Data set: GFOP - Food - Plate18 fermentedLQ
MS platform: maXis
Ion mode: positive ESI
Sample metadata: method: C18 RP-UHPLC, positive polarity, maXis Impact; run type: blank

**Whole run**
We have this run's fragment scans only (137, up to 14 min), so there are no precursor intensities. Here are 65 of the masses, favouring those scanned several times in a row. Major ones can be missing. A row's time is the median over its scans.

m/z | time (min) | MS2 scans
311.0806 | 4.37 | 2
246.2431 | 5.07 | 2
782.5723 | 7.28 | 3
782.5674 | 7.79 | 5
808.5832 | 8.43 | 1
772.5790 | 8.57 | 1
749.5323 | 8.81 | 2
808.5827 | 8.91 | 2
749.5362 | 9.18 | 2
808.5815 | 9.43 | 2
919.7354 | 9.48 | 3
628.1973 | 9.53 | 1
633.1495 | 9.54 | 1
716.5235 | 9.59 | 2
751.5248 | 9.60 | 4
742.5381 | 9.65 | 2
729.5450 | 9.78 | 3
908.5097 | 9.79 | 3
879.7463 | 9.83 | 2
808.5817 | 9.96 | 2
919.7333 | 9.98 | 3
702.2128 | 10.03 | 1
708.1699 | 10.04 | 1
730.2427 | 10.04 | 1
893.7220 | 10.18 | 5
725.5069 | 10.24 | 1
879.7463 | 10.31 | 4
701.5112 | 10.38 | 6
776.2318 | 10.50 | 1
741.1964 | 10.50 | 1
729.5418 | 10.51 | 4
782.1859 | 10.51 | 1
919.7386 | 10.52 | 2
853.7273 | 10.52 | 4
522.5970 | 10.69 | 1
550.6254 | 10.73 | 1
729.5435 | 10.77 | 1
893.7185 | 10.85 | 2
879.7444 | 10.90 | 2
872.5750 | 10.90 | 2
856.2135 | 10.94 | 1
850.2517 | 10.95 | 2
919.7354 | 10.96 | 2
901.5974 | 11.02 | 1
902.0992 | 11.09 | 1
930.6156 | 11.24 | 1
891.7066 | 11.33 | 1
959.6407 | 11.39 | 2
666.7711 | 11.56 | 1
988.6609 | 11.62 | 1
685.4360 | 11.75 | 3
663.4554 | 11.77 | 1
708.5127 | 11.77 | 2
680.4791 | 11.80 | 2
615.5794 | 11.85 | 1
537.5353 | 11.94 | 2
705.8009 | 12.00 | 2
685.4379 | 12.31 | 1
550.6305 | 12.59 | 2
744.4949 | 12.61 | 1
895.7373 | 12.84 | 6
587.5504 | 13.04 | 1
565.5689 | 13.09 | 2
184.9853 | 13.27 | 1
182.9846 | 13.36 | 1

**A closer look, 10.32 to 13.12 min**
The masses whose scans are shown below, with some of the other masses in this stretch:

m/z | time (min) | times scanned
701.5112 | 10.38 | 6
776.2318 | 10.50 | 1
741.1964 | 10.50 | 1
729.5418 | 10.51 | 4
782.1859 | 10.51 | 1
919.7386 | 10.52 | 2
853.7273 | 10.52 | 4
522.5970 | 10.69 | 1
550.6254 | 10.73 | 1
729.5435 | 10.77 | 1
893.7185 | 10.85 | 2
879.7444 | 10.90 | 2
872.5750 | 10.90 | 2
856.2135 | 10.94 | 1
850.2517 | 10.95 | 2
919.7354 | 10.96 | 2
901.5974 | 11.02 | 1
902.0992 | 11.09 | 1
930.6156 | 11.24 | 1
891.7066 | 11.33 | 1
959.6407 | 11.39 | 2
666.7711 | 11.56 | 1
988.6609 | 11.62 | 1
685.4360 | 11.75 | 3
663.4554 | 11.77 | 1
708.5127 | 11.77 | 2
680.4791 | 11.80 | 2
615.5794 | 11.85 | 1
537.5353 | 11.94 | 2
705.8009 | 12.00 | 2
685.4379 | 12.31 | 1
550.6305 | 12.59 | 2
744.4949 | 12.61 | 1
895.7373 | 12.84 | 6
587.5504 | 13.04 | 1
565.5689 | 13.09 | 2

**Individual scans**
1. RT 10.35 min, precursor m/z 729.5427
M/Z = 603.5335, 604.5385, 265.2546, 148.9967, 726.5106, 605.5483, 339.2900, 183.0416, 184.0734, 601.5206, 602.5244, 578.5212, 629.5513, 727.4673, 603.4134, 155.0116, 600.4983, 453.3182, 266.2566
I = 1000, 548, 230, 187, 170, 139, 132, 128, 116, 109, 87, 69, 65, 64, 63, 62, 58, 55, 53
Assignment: [M+H]+ of C41H77O8P; a weak lead is CCCCCCCCC=CCCCCCCCC(=O)OCC(COP(=O)(O)OCC)OC(=O)CCCCCCCC=CCCCCCCCC or something close to it. (p = 0.55). Likely class: Glycerophospholipids.
Peaks: 183.0416 = C5H12O5P+; 339.2900 = C21H39O3+; 601.5206 = C39H69O4+; 603.5335 = C39H71O4+; 604.5385 = C39H72O4+•; 605.5483 = C39H73O4+; 629.5513 = C41H73O4+

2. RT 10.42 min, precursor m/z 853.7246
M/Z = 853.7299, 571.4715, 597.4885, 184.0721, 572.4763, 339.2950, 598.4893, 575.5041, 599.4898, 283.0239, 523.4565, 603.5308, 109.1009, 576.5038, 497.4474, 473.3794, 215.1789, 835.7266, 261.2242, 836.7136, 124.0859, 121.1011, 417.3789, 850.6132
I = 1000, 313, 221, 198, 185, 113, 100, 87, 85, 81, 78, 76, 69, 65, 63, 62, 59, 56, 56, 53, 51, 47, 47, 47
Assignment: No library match. No confident formula.

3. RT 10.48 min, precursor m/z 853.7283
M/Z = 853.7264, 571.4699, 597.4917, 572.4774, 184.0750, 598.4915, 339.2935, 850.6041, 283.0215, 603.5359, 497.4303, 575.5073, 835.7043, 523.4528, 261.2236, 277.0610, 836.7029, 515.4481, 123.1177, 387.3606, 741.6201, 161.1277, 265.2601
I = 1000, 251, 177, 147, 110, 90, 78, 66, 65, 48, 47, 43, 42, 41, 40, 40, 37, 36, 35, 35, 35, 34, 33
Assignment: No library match. No confident formula. Mass differences fit NH3 to 836.7029.

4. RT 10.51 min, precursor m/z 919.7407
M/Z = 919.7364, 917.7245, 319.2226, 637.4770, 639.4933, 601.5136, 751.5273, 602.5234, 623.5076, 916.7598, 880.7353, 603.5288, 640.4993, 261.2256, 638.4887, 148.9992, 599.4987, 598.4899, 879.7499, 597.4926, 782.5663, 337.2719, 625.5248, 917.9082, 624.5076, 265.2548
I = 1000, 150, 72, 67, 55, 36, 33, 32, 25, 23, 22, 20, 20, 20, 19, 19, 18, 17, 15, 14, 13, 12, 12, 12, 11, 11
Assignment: Best ion formula, uncertain: C57H100NaO7+. (p = 0.90). Likely class: Glycerolipids.
Peaks: 319.2226 = C18H32NaO3+; 598.4899 = C37H67NaO4+•; 599.4987 = C37H68NaO4+; 601.5136 = C37H70NaO4+; 603.5288 = C37H72NaO4+; 623.5076 = C41H67O4+; 637.4770 = C39H66NaO5+; 639.4933 = C39H68NaO5+; 919.7364 = C57H100NaO7+ precursor

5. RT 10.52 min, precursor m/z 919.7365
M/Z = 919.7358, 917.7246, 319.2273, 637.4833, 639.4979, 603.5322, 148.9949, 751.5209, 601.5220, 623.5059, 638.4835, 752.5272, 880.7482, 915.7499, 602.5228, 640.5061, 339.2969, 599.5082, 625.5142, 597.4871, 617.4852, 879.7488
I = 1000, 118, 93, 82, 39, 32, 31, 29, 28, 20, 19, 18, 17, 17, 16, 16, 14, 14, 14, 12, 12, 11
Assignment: Best ion formula, uncertain: C57H100NaO7+. (p = 0.90). Likely class: Glycerolipids.
Peaks: 319.2273 = C20H31O3+; 601.5220 = C39H69O4+; 623.5059 = C41H67O4+; 625.5142 = C39H70NaO4+; 879.7488 = C57H99O6+ loss of HNaO; 919.7358 = C57H100NaO7+ precursor

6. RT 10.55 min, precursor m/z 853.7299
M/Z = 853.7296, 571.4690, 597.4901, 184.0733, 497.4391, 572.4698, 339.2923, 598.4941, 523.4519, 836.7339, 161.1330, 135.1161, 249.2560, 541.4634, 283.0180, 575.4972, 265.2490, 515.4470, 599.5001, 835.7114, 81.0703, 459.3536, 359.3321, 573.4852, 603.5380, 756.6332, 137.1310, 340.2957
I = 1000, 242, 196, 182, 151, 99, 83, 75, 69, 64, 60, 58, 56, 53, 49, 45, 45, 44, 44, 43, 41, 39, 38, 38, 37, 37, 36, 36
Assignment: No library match. No confident formula.

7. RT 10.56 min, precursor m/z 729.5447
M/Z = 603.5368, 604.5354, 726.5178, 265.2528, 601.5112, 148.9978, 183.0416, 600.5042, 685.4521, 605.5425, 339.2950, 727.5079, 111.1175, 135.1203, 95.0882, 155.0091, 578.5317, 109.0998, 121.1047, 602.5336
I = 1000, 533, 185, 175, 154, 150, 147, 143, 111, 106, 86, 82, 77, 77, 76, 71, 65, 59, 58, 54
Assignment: [M+H]+ of C41H77O8P; a weak lead is CCCCCCCCC=CCCCCCCCC(=O)OCC(COP(=O)(O)OCC)OC(=O)CCCCCCCC=CCCCCCCCC or something close to it. (p = 0.54). Likely class: Glycerophospholipids.
Peaks: 111.1175 = C8H15+; 183.0416 = C5H12O5P+; 265.2528 = C18H33O+; 603.5368 = C39H71O4+

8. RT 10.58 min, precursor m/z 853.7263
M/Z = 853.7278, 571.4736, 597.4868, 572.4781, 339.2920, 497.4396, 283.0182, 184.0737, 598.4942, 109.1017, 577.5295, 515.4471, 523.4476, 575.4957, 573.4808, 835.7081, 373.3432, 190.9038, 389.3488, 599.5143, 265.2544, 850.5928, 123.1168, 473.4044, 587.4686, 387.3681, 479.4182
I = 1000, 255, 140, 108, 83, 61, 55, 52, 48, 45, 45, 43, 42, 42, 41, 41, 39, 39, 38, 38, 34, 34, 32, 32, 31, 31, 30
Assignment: Ion C55H97O6+, likely [M+H]+ of C55H96O6; structure open. (p = 0.76). Likely class: Glycerolipids.
Peaks: 109.1017 = C8H13+; 123.1168 = C9H15+; 515.4471 = C34H59O3+; 523.4476 = C36H59O2+; 571.4736 = C37H63O4+; 587.4686 = C37H63O5+; 597.4868 = C39H65O4+; 598.4942 = C39H66O4+•; 853.7278 = C55H97O6+ precursor

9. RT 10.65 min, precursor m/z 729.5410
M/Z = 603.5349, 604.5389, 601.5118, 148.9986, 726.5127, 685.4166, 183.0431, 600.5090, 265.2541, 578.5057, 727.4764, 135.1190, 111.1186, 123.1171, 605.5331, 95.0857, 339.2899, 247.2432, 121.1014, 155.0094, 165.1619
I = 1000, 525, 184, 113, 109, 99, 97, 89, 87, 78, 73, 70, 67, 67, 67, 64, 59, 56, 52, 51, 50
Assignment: [M+H]+ of C41H77O8P; a weak lead is CCCCCCCCC=CCCCCCCCC(=O)OCC(COP(=O)(O)OCC)OC(=O)CCCCCCCC=CCCCCCCCC or something close to it. (p = 0.54). Likely class: Glycerophospholipids.
Peaks: 95.0857 = C7H11+; 121.1014 = C9H13+; 123.1171 = C9H15+; 155.0094 = C3H8O5P+; 183.0431 = C12H7O2+; 247.2432 = C18H31+; 265.2541 = C18H33O+; 339.2899 = C21H39O3+; 603.5349 = C39H71O4+; 604.5389 = C39H72O4+•

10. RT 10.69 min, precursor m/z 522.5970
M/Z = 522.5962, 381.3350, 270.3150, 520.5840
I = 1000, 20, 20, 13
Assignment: Composition C36H76N+; not identified further.

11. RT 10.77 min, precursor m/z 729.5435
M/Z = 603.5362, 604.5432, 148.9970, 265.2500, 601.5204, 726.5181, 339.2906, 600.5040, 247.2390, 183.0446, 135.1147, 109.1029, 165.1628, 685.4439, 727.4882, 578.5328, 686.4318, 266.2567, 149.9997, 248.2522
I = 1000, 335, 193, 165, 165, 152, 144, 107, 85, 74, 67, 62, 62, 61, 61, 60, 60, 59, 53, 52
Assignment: [M+H]+ of C41H77O8P; a weak lead is CCCCCCCCC=CCCCCCCCC(=O)OCC(COP(=O)(O)OCC)OC(=O)CCCCCCCC=CCCCCCCCC or something close to it. (p = 0.54).
Peaks: 165.1628 = C12H21+; 183.0446 = C12H7O2+; 339.2906 = C21H39O3+; 601.5204 = C39H69O4+; 603.5362 = C39H71O4+; 604.5432 = C39H72O4+•

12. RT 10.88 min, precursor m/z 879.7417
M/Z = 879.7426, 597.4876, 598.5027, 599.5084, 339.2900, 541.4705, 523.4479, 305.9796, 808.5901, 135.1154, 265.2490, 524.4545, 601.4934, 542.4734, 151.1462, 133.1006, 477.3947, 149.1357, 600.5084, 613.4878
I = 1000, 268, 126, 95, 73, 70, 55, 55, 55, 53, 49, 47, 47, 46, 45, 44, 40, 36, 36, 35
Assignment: Ion C57H99O6+, likely [M+H]+ of C57H98O6; structure open.

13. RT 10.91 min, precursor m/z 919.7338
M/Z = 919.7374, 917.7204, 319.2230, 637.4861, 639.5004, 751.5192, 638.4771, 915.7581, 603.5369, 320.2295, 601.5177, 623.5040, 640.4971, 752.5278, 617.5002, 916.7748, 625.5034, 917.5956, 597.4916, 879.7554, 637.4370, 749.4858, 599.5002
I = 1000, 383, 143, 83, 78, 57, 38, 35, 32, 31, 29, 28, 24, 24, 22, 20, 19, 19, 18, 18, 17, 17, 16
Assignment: Best ion formula, uncertain: C57H100NaO7+.

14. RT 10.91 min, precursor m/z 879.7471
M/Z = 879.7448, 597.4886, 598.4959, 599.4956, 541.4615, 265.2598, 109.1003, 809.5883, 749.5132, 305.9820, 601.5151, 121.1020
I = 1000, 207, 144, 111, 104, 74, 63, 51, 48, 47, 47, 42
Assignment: Ion C57H99O6+, likely [M+H]+ of C57H98O6; structure open. (p = 0.81). Likely class: Glycerolipids.
Peaks: 109.1003 = C8H13+; 121.1020 = C9H13+; 541.4615 = C36H61O3+; 597.4886 = C39H65O4+; 598.4959 = C39H66O4+•; 601.5151 = C39H69O4+; 879.7448 = C57H99O6+ precursor

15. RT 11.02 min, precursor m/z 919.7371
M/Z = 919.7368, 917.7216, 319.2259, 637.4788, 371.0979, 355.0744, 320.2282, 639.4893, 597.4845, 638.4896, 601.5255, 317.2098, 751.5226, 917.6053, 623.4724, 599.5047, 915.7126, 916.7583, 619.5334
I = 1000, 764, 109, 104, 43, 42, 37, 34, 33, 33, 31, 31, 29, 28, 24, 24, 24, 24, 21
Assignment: Best ion formula, uncertain: C57H100NaO7+.

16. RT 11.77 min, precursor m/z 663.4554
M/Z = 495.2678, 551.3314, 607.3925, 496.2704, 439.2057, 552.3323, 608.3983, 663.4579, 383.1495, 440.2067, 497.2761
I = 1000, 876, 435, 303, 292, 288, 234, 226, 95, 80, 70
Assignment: [M+H]+, C42H63O4P, CC(C)(C)c1ccc(OP(=O)(Oc2ccc(C(C)(C)C)cc2C(C)(C)C)Oc2ccc(C(C)(C)C)cc2C(C)(C)C)c(C(C)(C)C)c1, Tris(2,4-di-tert-butylphenyl)phosphate [level 2].
Peaks: 439.2057 = C26H32O4P+; 495.2678 = C30H40O4P+; 551.3314 = C34H48O4P+; 607.3925 = C38H56O4P+ loss of C4H8; 608.3983 = C38H57O4P+•; 663.4579 = C42H64O4P+ precursor

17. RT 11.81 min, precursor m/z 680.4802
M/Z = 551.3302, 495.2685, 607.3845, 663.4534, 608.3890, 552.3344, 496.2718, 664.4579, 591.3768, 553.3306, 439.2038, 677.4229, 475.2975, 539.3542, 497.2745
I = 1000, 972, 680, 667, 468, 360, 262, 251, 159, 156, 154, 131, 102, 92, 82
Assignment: Elutes with scan 16, and the two masses fit one molecule, C42H63O4P, as [M+H]+ there and [M+NH4]+ here. That would make the ion C42H67NO4P+.
Peaks: 439.2038 = C26H32O4P+; 475.2975 = C28H44O4P+; 495.2685 = C30H40O4P+; 551.3302 = C34H48O4P+; 553.3306 = C33H48NO4P+•; 608.3890 = C37H55NO4P+ loss of C5H12; 663.4534 = C42H64O4P+ loss of NH3

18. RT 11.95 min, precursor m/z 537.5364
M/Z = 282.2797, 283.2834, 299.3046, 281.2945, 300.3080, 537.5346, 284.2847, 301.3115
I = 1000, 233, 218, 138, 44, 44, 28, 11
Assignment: [M+H]+ of C34H68N2O2; a weak lead is N-[2-(hexadecanoylamino)ethyl]hexadecanamide, CCCCCCCCCCCCCCCC(=O)NCCNC(=O)CCCCCCCCCCCCCCC or something close to it. (p = 0.68).
Peaks: 281.2945 = C18H37N2+; 282.2797 = C18H36NO+; 299.3046 = C18H39N2O+; 537.5346 = C34H69N2O2+ precursor

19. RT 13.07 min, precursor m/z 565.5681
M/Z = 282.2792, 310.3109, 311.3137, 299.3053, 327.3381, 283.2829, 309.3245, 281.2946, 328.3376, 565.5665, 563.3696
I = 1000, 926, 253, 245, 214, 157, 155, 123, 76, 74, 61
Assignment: [M+H]+ of C36H72N2O2; probably N-[2-(hexadecanoylamino)ethyl]octadecanamide, CCCCCCCCCCCCCCCCCC(=O)NCCNC(=O)CCCCCCCCCCCCCCC or a near isomer. (p = 0.73).
Peaks: 281.2946 = C18H37N2+; 282.2792 = C18H36NO+; 299.3053 = C18H39N2O+; 309.3245 = C20H41N2+; 310.3109 = C20H40NO+; 327.3381 = C20H43N2O+; 565.5665 = C36H73N2O2+ precursor

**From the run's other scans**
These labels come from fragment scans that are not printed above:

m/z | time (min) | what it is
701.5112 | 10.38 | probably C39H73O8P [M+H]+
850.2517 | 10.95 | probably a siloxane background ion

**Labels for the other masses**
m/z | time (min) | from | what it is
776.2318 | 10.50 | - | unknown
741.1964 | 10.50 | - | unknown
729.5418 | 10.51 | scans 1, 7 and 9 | tentatively CCCCCCCCC=CCCCCCCCC(=O)OCC(COP(=O)(O)OCC)OC(=O)CCCCCCCC=CCCCCCCCC or an isomer, C41H77O8P [M+H]+
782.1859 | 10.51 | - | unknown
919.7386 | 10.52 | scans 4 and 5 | tentatively C57H100NaO7+
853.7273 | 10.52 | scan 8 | probably C55H96O6 [M+H]+
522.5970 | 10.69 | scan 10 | probably C36H76N+
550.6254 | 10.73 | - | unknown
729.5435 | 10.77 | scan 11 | tentatively CCCCCCCCC=CCCCCCCCC(=O)OCC(COP(=O)(O)OCC)OC(=O)CCCCCCCC=CCCCCCCCC or an isomer, C41H77O8P [M+H]+
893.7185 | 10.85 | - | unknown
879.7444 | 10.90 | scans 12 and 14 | probably C57H98O6 [M+H]+
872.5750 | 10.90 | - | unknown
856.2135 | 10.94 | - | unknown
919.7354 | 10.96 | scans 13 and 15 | tentatively C57H100NaO7+
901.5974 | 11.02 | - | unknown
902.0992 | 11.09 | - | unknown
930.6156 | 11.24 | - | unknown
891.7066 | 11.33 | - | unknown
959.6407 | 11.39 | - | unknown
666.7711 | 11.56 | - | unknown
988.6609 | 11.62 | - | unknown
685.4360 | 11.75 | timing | probably [M+Na]+ of the molecule that gives 663.4554 (putatively Tris(2,4-di-tert-butylphenyl)phosphate), usually a lab contaminant
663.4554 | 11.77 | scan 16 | putatively Tris(2,4-di-tert-butylphenyl)phosphate, C42H63O4P [M+H]+, usually a lab contaminant
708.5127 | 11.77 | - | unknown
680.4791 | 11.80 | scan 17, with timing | probably [M+NH4]+ of the molecule that gives 663.4554 (putatively Tris(2,4-di-tert-butylphenyl)phosphate), usually a lab contaminant
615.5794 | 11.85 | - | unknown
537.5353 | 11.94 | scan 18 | tentatively N-[2-(hexadecanoylamino)ethyl]hexadecanamide or an isomer, C34H68N2O2 [M+H]+, usually a lab contaminant
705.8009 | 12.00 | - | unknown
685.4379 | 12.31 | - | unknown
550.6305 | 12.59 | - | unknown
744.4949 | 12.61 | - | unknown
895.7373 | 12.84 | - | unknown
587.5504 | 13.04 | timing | probably [M+Na]+ of the molecule that gives 565.5689 (likely N-[2-(hexadecanoylamino)ethyl]octadecanamide or an isomer), usually a lab contaminant
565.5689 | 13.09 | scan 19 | likely N-[2-(hexadecanoylamino)ethyl]octadecanamide or an isomer, C36H72N2O2 [M+H]+, usually a lab contaminant

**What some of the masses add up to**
- At 11.77 min, 3 masses probably come from one molecule, putatively Tris(2,4-di-tert-butylphenyl)phosphate (C42H63O4P), usually a lab contaminant: 663.4554 [M+H]+, 685.4360 [M+Na]+ and 680.4791 [M+NH4]+.
- At 13.09 min, 2 masses probably come from one molecule, likely N-[2-(hexadecanoylamino)ethyl]octadecanamide or an isomer (C36H72N2O2), usually a lab contaminant: 565.5689 [M+H]+ and 587.5504 [M+Na]+.